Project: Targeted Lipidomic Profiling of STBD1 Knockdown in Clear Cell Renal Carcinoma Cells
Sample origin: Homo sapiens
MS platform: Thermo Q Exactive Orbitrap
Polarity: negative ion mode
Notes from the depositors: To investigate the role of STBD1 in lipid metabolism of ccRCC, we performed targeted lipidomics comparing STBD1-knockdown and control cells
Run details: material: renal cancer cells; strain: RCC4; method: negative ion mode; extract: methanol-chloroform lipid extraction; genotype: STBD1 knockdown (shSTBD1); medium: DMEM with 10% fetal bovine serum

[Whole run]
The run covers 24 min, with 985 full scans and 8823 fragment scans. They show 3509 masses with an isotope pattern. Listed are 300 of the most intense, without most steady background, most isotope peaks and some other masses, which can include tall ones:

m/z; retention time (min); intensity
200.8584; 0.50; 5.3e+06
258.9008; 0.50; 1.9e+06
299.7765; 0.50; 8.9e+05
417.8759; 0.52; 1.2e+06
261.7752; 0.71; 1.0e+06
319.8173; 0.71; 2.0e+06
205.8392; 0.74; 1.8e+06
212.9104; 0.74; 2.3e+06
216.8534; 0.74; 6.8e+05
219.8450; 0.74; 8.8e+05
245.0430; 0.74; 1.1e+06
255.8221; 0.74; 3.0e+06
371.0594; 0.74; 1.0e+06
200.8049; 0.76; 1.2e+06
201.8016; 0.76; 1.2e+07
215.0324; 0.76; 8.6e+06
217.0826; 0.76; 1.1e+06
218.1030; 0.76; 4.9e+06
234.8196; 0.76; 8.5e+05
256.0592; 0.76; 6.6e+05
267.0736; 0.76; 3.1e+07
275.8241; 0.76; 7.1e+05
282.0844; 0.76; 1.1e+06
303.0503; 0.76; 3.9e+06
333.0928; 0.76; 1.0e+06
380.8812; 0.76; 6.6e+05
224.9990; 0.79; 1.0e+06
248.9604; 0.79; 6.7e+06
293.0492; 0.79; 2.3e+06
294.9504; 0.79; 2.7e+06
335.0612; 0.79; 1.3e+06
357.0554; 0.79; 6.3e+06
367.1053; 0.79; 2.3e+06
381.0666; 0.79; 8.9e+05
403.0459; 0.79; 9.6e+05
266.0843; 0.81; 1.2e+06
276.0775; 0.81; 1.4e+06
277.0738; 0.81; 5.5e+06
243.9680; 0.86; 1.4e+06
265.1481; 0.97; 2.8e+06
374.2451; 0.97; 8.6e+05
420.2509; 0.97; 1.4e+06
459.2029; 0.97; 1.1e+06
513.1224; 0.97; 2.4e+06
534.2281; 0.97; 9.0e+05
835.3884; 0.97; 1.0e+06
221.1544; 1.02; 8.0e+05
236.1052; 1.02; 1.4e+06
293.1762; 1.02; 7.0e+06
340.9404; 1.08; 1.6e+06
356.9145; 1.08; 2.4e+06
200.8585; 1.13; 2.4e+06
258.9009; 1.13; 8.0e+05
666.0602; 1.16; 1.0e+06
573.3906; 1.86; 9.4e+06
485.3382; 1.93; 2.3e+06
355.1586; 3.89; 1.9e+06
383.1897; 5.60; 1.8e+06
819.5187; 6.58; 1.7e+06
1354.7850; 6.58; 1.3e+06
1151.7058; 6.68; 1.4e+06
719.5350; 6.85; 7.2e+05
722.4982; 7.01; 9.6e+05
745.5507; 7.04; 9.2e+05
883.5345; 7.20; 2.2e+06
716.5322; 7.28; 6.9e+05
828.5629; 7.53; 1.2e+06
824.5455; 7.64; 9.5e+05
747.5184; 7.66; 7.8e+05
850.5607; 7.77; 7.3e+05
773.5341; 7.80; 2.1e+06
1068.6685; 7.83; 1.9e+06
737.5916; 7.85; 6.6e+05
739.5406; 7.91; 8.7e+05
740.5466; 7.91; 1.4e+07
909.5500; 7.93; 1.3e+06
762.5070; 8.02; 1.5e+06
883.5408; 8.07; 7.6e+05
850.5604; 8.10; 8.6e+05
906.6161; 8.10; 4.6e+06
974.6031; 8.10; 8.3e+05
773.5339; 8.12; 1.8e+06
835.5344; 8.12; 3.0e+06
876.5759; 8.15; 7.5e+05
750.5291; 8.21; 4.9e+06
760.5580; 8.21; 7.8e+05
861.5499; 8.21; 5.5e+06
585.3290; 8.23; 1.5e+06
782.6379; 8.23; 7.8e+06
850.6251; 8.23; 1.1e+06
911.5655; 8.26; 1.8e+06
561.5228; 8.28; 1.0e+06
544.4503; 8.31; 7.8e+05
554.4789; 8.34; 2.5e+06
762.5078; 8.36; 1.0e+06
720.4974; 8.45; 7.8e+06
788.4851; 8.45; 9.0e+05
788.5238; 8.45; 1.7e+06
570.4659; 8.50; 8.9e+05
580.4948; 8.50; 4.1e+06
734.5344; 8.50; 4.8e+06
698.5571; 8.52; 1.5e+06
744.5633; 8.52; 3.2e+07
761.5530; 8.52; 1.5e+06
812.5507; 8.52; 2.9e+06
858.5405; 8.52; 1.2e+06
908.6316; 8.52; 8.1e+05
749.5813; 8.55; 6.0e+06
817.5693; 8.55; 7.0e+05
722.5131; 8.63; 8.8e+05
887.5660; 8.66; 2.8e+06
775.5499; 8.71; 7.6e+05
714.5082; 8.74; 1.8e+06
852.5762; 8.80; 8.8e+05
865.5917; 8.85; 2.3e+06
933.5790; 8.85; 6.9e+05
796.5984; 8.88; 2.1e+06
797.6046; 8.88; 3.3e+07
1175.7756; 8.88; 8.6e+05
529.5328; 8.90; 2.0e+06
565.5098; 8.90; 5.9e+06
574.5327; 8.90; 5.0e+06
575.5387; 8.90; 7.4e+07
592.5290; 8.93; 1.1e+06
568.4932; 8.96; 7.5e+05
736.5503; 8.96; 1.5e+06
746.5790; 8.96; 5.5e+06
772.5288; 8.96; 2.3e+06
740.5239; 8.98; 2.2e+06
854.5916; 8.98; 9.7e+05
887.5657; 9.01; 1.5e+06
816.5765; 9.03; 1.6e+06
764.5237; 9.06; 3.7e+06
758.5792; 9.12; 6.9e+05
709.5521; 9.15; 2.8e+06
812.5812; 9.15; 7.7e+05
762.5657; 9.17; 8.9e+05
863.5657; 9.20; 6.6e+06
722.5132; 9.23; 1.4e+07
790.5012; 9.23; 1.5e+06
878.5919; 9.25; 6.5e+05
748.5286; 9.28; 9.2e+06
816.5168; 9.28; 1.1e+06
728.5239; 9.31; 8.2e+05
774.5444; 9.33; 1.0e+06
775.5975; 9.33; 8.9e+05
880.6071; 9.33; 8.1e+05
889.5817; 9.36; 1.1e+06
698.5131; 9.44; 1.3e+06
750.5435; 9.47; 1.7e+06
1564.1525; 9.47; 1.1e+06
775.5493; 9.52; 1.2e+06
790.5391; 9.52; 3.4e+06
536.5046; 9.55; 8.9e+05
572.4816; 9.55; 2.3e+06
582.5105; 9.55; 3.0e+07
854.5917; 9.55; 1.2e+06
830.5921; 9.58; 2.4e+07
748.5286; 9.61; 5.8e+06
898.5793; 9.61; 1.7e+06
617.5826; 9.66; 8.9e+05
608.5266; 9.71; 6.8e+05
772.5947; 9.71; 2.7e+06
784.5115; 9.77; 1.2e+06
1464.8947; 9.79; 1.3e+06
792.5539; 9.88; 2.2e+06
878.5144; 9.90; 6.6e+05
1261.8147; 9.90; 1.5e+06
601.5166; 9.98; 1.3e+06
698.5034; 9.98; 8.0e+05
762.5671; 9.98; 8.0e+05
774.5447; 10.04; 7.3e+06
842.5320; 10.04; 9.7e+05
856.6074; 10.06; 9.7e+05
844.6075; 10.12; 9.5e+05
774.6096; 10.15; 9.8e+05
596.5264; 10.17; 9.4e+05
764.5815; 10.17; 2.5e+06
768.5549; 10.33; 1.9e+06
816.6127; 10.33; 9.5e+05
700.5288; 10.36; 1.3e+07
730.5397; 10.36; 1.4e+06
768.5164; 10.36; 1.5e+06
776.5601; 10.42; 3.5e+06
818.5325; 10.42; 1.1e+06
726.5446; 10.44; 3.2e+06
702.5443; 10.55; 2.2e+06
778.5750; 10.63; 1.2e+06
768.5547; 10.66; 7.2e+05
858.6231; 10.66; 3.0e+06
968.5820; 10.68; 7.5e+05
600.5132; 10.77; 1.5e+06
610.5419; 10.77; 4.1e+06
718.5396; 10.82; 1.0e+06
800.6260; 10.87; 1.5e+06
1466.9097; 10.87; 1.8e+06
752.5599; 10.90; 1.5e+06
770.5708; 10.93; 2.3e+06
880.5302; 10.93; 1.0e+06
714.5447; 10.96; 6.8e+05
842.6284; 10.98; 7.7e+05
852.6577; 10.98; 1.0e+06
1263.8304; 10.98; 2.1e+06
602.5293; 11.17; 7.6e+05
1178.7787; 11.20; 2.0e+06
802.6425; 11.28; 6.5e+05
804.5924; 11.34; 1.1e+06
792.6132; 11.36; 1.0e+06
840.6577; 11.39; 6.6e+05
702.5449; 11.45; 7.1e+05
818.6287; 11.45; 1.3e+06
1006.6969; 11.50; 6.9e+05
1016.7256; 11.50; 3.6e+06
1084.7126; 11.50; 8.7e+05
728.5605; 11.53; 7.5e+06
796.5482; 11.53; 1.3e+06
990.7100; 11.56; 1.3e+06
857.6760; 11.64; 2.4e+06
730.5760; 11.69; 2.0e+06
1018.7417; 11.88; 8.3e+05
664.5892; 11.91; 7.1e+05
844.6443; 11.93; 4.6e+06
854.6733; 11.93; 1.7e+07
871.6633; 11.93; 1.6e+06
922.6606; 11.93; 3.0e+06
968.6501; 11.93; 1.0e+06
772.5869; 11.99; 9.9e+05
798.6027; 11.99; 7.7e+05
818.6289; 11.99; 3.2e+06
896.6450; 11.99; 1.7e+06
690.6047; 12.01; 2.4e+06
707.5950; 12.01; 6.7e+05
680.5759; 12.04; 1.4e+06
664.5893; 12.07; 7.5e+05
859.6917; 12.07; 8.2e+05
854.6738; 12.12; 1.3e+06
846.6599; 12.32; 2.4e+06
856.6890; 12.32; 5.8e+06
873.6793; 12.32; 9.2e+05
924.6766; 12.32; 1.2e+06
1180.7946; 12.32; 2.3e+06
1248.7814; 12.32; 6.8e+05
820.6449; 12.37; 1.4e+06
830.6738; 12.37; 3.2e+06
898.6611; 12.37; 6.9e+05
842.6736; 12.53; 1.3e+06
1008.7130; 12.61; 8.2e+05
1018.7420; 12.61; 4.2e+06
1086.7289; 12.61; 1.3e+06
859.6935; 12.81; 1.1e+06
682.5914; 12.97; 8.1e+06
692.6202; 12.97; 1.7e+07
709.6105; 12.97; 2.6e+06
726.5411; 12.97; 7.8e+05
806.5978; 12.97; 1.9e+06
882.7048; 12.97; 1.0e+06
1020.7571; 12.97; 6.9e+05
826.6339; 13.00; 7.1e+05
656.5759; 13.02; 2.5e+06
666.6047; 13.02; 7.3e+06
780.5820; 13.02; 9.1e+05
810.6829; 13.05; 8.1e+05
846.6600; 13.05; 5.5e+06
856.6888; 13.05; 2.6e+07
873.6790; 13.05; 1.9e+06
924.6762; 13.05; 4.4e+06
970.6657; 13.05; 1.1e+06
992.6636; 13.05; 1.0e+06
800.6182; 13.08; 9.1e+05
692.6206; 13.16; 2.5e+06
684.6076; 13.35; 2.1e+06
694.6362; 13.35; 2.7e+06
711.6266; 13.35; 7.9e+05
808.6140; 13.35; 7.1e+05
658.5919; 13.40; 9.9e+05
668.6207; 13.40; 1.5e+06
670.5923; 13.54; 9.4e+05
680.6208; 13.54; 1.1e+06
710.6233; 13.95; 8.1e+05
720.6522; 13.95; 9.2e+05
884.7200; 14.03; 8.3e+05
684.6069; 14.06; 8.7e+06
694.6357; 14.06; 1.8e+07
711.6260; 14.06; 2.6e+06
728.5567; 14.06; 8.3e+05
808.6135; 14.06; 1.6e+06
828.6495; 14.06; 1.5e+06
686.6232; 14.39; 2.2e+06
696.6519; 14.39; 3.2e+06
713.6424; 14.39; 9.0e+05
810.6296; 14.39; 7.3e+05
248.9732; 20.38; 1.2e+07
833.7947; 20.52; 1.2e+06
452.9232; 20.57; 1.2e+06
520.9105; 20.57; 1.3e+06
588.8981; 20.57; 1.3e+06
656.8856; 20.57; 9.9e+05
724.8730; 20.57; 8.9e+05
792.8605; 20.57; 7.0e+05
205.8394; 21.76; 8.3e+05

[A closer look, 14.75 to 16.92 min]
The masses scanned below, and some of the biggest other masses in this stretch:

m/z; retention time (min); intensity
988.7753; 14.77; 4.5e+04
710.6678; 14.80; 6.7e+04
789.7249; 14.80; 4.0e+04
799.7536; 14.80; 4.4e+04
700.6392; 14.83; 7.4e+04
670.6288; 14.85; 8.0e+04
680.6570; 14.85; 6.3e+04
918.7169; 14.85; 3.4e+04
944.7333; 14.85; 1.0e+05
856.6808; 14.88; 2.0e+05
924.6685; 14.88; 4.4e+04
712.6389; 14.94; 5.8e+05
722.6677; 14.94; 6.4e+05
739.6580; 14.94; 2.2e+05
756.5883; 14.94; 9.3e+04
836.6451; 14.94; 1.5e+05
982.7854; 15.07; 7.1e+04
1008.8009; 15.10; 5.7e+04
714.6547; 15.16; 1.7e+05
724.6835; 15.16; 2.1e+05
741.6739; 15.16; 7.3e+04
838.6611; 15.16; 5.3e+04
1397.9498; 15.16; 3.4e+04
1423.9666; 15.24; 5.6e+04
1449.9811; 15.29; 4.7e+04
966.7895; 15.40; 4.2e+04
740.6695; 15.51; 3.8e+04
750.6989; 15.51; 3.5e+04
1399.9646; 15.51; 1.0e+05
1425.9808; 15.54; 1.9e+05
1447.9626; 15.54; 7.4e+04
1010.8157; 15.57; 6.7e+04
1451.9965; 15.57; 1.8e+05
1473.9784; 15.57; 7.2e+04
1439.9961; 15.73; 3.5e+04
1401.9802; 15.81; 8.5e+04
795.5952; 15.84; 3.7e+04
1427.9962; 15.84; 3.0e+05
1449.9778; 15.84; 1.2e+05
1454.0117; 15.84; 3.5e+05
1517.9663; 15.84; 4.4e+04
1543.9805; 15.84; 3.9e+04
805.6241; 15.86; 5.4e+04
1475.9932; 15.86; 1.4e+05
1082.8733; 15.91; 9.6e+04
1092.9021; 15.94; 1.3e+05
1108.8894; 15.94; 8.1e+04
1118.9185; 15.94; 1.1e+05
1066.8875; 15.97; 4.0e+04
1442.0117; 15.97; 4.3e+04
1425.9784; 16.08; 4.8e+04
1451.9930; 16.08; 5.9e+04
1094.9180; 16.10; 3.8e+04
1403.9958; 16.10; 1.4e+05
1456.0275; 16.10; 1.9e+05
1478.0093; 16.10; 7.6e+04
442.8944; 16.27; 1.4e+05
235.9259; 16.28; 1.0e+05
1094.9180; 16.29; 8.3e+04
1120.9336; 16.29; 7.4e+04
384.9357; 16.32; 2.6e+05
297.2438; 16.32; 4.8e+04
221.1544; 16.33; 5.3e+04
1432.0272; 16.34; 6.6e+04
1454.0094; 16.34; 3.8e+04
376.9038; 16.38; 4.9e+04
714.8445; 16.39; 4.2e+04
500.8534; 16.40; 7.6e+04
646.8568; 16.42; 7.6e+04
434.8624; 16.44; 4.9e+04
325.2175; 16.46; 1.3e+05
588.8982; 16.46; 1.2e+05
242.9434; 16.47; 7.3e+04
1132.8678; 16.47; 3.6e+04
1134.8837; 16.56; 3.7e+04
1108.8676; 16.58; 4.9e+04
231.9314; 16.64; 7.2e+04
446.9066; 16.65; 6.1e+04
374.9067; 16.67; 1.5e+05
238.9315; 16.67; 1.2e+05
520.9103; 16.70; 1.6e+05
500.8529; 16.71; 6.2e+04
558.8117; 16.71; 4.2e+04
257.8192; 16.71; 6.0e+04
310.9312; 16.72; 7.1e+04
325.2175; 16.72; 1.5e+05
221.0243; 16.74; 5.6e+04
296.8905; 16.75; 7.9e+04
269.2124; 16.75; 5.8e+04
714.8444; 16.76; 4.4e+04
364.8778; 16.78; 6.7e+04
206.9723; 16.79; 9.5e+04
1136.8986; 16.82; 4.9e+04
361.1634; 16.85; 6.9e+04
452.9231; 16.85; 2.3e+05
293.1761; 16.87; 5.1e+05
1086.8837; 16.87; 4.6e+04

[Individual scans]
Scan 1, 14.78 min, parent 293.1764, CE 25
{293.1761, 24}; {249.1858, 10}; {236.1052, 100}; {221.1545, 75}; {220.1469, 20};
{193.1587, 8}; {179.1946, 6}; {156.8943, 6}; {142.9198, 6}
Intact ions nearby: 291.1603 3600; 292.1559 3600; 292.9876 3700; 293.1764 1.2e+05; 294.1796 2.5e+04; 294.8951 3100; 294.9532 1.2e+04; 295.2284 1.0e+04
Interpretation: Ion C17H25O4-, likely [M-H]- of C17H26O4; structure open.
Ranked candidates for C17H26O4 [M-H]-: CC(C)(C)C1=CC(O)(CCC(=O)O)C=C(C(C)(C)C)C1=O, p=0.36 | CCOC(=O)C1=CC(O)(C(C)(C)C)C(=O)C(C(C)(C)C)=C1, p=0.04 | (3,5-ditert-butyl-4-hydroxyphenyl) 3-hydroxypropanoate, CC(C)(C)c1cc(OC(=O)CCO)cc(C(C)(C)C)c1O, p=0.04 | something else, p=0.56
Annotated peaks: 220.1469 C14H20O2-• | 221.1545 C14H21O2- (C3H4O2 lost) | 236.1052 C13H16O4-• | 249.1858 C16H25O2- (CO2 lost) | 293.1761 C17H25O4- (precursor)

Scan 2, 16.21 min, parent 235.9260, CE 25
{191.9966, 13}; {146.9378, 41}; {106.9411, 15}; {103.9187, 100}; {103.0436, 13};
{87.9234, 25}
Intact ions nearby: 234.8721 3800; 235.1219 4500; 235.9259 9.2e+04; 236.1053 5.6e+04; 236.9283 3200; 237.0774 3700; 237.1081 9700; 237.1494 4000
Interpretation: Likely inorganic or metal-containing ion.

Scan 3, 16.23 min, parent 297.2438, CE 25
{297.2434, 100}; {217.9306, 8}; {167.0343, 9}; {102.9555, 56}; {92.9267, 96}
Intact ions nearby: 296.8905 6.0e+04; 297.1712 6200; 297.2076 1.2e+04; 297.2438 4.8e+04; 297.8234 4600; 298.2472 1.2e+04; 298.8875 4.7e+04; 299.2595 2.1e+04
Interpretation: Tentative composition C18H33O3-. Much of the strong signal is not assigned to this ion. The spectrum may be mixed.

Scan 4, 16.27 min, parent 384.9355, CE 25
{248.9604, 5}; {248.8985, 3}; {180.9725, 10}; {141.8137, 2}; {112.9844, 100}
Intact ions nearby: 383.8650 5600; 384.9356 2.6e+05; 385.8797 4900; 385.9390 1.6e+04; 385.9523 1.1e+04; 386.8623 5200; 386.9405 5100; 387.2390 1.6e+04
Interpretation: Likely salt cluster ion: C6O6F9Na2-.

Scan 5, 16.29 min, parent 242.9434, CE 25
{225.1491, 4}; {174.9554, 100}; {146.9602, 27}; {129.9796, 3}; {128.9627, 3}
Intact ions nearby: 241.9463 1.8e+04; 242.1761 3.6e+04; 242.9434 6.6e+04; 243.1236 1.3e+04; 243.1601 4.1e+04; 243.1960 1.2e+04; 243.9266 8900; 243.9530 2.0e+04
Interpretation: Likely inorganic or metal-containing ion. A better scan would help confirm this. The spectrum may be mixed.

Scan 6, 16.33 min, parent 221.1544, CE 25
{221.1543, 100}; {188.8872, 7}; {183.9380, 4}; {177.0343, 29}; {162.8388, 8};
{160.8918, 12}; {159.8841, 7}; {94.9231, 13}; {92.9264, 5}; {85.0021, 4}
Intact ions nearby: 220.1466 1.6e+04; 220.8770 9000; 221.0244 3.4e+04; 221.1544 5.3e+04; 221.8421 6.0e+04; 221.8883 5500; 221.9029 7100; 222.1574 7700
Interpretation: Ion formula C14H21O2-; adduct and structure open. May be an in-source fragment.

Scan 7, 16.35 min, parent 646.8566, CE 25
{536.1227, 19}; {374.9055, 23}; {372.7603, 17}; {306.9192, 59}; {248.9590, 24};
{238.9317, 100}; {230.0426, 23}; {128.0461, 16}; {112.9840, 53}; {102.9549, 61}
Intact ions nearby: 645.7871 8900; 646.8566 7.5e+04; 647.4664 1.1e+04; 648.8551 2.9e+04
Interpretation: Likely inorganic or metal-containing ion.

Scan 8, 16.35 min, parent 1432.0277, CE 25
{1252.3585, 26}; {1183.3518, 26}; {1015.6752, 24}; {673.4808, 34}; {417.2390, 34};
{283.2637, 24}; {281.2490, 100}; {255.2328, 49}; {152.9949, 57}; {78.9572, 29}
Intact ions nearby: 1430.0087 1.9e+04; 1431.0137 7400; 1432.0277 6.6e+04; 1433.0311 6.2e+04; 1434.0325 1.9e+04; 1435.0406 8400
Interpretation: Tentative composition C79H149O17P2-.
Annotated peaks: 152.9949 C3H6O5P- | 255.2328 C16H31O2- | 281.2490 C18H33O2- | 283.2637 C18H35O2- | 1015.6752 C55H101O12P2-

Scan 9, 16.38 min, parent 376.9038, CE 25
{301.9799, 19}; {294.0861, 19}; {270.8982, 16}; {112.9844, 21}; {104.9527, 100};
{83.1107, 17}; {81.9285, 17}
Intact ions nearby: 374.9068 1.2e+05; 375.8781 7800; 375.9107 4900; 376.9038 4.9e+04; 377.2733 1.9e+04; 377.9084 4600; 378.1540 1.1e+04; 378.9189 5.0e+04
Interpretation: Likely inorganic or metal-containing ion.

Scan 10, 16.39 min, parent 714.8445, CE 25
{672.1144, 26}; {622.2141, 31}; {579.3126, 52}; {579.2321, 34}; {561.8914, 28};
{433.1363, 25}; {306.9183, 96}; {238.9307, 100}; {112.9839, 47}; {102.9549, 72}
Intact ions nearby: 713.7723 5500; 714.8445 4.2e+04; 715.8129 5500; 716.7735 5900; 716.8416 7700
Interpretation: Likely salt cluster ion: C10H10O20ClNa10-.

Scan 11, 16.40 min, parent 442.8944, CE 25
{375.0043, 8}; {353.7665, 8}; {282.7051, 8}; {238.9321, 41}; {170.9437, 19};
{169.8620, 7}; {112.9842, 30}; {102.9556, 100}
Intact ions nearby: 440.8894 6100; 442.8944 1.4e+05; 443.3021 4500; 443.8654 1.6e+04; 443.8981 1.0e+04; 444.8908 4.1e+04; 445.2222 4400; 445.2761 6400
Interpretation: Likely inorganic or metal-containing ion.

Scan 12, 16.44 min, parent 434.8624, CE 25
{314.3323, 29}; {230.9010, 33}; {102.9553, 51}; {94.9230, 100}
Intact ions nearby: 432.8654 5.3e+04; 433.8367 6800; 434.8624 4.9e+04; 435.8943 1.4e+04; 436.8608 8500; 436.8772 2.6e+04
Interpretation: Likely inorganic or metal-containing ion. A better scan would help confirm this.

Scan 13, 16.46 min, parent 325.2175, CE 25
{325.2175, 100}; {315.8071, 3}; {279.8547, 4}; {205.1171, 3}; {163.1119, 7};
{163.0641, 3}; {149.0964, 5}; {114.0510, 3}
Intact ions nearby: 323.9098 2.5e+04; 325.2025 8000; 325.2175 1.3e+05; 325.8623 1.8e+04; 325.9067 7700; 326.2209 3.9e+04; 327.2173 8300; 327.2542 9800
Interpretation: Ion formula C22H29O2-; adduct and structure open. A better scan would help confirm this.

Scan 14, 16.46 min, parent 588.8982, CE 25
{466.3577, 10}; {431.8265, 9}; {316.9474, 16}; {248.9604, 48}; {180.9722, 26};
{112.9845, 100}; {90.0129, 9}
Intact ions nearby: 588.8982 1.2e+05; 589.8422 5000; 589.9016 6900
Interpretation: Likely inorganic or metal-containing ion.

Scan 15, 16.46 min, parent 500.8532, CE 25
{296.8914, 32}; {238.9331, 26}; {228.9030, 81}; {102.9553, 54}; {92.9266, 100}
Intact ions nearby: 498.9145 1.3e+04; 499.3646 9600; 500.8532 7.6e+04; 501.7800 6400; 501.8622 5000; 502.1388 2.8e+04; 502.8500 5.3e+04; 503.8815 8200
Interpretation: Likely inorganic or metal-containing ion.

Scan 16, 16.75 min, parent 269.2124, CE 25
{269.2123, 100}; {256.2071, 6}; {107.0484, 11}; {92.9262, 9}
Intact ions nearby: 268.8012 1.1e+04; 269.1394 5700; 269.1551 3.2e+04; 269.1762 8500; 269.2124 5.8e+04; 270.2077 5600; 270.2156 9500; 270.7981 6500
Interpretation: Tentative composition C16H29O3-. A better scan would help confirm this. The spectrum may be mixed.

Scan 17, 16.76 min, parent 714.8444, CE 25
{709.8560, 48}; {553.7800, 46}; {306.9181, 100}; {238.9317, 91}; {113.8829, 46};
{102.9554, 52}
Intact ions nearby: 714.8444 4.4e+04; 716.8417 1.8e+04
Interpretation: Likely salt cluster ion: C10H10O20ClNa10-.

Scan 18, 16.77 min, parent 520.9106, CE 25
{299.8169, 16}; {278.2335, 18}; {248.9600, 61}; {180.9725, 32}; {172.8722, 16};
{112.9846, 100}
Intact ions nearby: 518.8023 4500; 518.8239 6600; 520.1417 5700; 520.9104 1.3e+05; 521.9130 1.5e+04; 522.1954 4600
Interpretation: Likely inorganic or metal-containing ion.

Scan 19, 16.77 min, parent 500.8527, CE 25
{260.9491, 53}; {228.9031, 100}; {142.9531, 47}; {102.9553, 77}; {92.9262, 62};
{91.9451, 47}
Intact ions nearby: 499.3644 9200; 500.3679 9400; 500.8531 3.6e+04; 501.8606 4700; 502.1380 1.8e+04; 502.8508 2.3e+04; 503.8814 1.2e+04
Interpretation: Likely inorganic or metal-containing ion. A better scan would help confirm this.

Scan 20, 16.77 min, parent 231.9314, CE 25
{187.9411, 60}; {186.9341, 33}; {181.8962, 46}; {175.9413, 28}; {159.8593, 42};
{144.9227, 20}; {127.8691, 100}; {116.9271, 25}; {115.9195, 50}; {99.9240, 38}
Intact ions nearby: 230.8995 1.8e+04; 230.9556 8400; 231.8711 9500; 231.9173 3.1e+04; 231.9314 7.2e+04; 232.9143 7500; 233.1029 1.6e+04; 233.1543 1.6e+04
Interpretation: Likely inorganic or metal-containing ion.

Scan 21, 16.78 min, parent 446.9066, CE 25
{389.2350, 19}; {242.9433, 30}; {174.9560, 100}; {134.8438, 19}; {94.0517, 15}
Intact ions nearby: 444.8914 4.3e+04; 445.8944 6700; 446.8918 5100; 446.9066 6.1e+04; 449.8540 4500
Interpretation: Likely inorganic or metal-containing ion.

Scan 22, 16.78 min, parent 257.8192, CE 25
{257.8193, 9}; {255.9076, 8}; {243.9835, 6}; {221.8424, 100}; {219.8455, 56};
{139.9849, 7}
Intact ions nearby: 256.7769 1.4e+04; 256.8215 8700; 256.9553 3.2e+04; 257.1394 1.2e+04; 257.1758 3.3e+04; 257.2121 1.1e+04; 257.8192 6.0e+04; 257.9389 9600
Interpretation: Likely inorganic or metal-containing ion.

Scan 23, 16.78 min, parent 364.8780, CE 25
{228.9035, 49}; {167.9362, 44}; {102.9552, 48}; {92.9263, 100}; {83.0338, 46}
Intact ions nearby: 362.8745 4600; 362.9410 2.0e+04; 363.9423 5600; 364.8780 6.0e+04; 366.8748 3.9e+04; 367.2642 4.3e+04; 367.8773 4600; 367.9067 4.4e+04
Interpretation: Likely inorganic or metal-containing ion.

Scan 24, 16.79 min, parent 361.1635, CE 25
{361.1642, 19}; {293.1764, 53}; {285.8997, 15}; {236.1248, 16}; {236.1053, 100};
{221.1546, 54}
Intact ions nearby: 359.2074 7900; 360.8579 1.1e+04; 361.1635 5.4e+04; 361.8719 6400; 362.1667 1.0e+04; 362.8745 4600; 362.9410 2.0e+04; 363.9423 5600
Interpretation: Ion C18H26NaO6-, likely [M-H+HCOONa]- of C17H26O4; structure open. Another ion of the same compound would help confirm this.
Annotated peaks: 221.1546 C14H21O2- (C4H5NaO4 lost) | 236.1053 C13H16O4-• | 293.1764 C17H25O4- (CHNaO2 lost) | 361.1642 C18H26NaO6- (precursor)

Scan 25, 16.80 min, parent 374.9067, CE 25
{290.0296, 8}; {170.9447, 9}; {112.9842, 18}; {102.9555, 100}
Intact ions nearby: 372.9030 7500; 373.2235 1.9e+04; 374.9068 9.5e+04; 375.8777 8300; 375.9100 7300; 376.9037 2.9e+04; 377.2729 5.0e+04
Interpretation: Likely salt cluster ion: C5H5O10ClNa5-.

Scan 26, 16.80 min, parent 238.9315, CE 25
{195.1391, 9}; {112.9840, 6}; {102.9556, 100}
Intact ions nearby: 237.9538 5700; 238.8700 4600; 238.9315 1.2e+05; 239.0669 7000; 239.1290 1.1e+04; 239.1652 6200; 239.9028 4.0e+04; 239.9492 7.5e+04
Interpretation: Likely inorganic or metal-containing ion. A better scan would help confirm this.

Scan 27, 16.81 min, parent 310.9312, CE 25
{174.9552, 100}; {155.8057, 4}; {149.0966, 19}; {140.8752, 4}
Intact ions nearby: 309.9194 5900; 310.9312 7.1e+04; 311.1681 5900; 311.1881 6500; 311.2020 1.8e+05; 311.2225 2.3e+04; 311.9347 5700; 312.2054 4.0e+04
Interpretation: Likely inorganic or metal-containing ion. The spectrum may be mixed.

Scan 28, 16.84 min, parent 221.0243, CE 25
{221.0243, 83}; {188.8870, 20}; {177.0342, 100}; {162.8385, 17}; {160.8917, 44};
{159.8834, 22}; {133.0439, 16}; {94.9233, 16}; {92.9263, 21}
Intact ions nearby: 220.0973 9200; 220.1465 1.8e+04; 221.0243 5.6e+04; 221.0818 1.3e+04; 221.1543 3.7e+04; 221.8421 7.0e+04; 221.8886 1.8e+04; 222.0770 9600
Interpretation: Likely inorganic or metal-containing ion. The spectrum may be mixed.

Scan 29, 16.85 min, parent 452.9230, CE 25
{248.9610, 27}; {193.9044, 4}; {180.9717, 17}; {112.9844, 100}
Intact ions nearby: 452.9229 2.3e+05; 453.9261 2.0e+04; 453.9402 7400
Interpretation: Likely inorganic or metal-containing ion.

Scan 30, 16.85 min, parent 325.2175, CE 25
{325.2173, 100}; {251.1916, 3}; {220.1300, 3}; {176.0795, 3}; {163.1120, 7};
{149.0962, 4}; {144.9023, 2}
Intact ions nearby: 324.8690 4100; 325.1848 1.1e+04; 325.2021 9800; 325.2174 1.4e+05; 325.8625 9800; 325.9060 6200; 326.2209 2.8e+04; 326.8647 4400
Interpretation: Ion formula C22H29O2-; adduct and structure open. A better scan would help confirm this.

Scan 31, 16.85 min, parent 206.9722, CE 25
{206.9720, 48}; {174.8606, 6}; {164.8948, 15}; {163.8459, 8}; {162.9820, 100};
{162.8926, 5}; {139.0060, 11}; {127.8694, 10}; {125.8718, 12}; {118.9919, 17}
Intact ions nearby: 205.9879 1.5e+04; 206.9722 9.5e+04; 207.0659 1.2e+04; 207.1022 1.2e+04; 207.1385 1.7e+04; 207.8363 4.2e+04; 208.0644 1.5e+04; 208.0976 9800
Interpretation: Likely inorganic or metal-containing ion.

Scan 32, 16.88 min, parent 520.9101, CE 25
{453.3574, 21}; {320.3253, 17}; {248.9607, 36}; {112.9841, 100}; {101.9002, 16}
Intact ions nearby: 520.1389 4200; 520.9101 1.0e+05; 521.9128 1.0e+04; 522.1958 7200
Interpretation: Likely inorganic or metal-containing ion.

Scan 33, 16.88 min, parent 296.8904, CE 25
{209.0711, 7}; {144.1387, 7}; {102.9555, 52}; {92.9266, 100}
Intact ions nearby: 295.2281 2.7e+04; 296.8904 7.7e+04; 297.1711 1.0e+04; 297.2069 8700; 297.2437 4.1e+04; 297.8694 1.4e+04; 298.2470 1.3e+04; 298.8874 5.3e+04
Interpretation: Likely salt cluster ion: C3H3O6Cl2Na4-. A better scan would help confirm this.

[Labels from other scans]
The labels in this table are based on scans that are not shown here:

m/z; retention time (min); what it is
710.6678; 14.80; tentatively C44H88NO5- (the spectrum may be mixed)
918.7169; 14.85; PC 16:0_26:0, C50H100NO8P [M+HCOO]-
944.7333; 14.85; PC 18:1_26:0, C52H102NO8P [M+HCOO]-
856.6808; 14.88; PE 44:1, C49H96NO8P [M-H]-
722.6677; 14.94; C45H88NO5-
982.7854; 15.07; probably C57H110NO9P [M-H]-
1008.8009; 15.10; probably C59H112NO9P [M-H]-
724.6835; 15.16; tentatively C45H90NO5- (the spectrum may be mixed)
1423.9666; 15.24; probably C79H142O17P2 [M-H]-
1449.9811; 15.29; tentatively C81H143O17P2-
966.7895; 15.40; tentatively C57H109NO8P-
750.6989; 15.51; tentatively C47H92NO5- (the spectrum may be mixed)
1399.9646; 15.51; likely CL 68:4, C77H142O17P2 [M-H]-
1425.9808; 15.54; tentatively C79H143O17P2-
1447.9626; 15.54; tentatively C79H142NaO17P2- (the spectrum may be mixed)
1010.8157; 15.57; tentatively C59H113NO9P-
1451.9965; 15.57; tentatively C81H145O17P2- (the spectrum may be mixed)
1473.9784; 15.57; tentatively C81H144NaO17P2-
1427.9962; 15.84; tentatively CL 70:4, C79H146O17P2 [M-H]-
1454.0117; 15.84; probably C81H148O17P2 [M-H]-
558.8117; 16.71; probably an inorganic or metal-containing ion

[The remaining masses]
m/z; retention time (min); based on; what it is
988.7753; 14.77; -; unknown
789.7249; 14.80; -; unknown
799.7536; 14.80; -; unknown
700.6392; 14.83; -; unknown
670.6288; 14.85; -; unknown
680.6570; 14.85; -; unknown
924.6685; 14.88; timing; probably [M-H+HCOONa]- of the molecule that gives 856.6808 (PE 44:1)
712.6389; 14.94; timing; probably [M+Cl]- of the molecule that gives 722.6677 (C44H87NO3)
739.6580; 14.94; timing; probably [M+NO3]- of the molecule that gives 722.6677 (C44H87NO3)
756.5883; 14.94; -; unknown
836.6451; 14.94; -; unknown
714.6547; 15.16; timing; probably [M+Cl]- of the molecule that gives 724.6835 (tentatively C44H89NO3)
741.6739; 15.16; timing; probably [M+NO3]- of the molecule that gives 724.6835 (tentatively C44H89NO3)
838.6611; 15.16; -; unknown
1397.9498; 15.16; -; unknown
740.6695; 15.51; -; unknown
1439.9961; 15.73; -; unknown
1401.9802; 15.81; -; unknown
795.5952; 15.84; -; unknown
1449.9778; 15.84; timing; probably [M+Na-2H]- of the molecule that gives 1427.9962 (tentatively CL 70:4)
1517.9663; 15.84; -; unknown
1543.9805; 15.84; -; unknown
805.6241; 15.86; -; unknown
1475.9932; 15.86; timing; probably [M+Na-2H]- of the molecule that gives 1454.0117 (C81H148O17P2)
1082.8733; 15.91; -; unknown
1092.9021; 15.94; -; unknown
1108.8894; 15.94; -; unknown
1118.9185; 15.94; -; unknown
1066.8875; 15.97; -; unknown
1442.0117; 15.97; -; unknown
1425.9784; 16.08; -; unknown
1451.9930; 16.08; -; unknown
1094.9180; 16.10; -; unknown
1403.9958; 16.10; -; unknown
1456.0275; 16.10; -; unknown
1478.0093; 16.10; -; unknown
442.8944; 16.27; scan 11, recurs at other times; probably an inorganic or metal-containing ion (perhaps background, or a peak's tail)
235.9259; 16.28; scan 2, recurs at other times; probably an inorganic or metal-containing ion (perhaps background, or a peak's tail)
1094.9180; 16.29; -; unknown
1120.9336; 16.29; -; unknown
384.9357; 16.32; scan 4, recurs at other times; probably a salt cluster ion (perhaps background, or a peak's tail)
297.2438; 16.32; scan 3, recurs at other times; tentatively C18H33O3- (the spectrum may be mixed) (perhaps background, or a peak's tail)
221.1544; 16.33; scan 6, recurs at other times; probably C14H21O2- (perhaps background, or a peak's tail)
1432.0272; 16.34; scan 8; tentatively C79H149O17P2-
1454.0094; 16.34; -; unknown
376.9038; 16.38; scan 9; probably an inorganic or metal-containing ion
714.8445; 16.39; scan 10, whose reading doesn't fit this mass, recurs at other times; unknown (perhaps background, or a peak's tail)
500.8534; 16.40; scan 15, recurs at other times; probably an inorganic or metal-containing ion (perhaps background, or a peak's tail)
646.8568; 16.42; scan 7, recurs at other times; probably an inorganic or metal-containing ion (perhaps background, or a peak's tail)
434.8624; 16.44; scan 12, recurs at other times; probably an inorganic or metal-containing ion (perhaps background, or a peak's tail)
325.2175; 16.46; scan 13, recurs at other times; probably C22H29O2- (perhaps background, or a peak's tail)
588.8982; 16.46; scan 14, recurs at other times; probably an inorganic or metal-containing ion (perhaps background, or a peak's tail)
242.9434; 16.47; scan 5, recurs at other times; probably an inorganic or metal-containing ion (perhaps background, or a peak's tail)
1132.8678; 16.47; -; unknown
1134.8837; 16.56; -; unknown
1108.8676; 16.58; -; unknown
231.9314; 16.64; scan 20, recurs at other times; probably an inorganic or metal-containing ion (perhaps background, or a peak's tail)
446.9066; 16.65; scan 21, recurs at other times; probably an inorganic or metal-containing ion (perhaps background, or a peak's tail)
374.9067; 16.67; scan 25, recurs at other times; probably a salt cluster ion (perhaps background, or a peak's tail)
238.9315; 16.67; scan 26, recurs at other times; probably an inorganic or metal-containing ion (perhaps background, or a peak's tail)
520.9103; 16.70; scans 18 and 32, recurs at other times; probably an inorganic or metal-containing ion (perhaps background, or a peak's tail)
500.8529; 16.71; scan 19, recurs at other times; probably an inorganic or metal-containing ion (perhaps background, or a peak's tail)
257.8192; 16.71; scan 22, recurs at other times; probably an inorganic or metal-containing ion (perhaps background, or a peak's tail)
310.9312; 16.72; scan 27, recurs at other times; probably an inorganic or metal-containing ion (perhaps background, or a peak's tail)
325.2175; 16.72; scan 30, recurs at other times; probably C22H29O2- (perhaps background, or a peak's tail)
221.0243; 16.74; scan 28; probably an inorganic or metal-containing ion
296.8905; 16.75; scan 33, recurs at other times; probably a salt cluster ion (perhaps background, or a peak's tail)
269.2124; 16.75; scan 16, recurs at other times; tentatively C16H29O3- (the spectrum may be mixed) (perhaps background, or a peak's tail)
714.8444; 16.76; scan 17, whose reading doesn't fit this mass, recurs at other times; unknown (perhaps background, or a peak's tail)
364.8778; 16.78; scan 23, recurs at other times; probably an inorganic or metal-containing ion (perhaps background, or a peak's tail)
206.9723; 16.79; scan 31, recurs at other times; probably an inorganic or metal-containing ion (perhaps background, or a peak's tail)
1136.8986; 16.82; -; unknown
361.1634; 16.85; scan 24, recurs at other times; probably C17H26O4 [M-H+HCOONa]- (perhaps background, or a peak's tail)
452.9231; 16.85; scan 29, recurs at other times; probably an inorganic or metal-containing ion (perhaps background, or a peak's tail)
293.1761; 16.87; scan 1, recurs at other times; probably C17H26O4 [M-H]- (perhaps background, or a peak's tail)
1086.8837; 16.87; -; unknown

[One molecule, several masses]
- At 14.88 min, 2 masses probably come from one molecule, PE 44:1 (C49H96NO8P): 856.6808 [M-H]- and 924.6685 [M-H+HCOONa]-.
- At 14.94 min, 3 masses probably come from one molecule, C44H87NO3: 722.6677 [M+HCOO]-, 712.6389 [M+Cl]- and 739.6580 [M+NO3]-.
- At 15.16 min, 3 masses probably come from one molecule, C44H89NO3: 724.6835 [M+HCOO]-, 714.6547 [M+Cl]- and 741.6739 [M+NO3]-.
- At 15.84 min, 2 masses probably come from one molecule, tentatively CL 70:4 (C79H146O17P2): 1427.9962 [M-H]- and 1449.9778 [M+Na-2H]-.
- At 15.84 min, 2 masses probably come from one molecule, C81H148O17P2: 1454.0117 [M-H]- and 1475.9932 [M+Na-2H]-.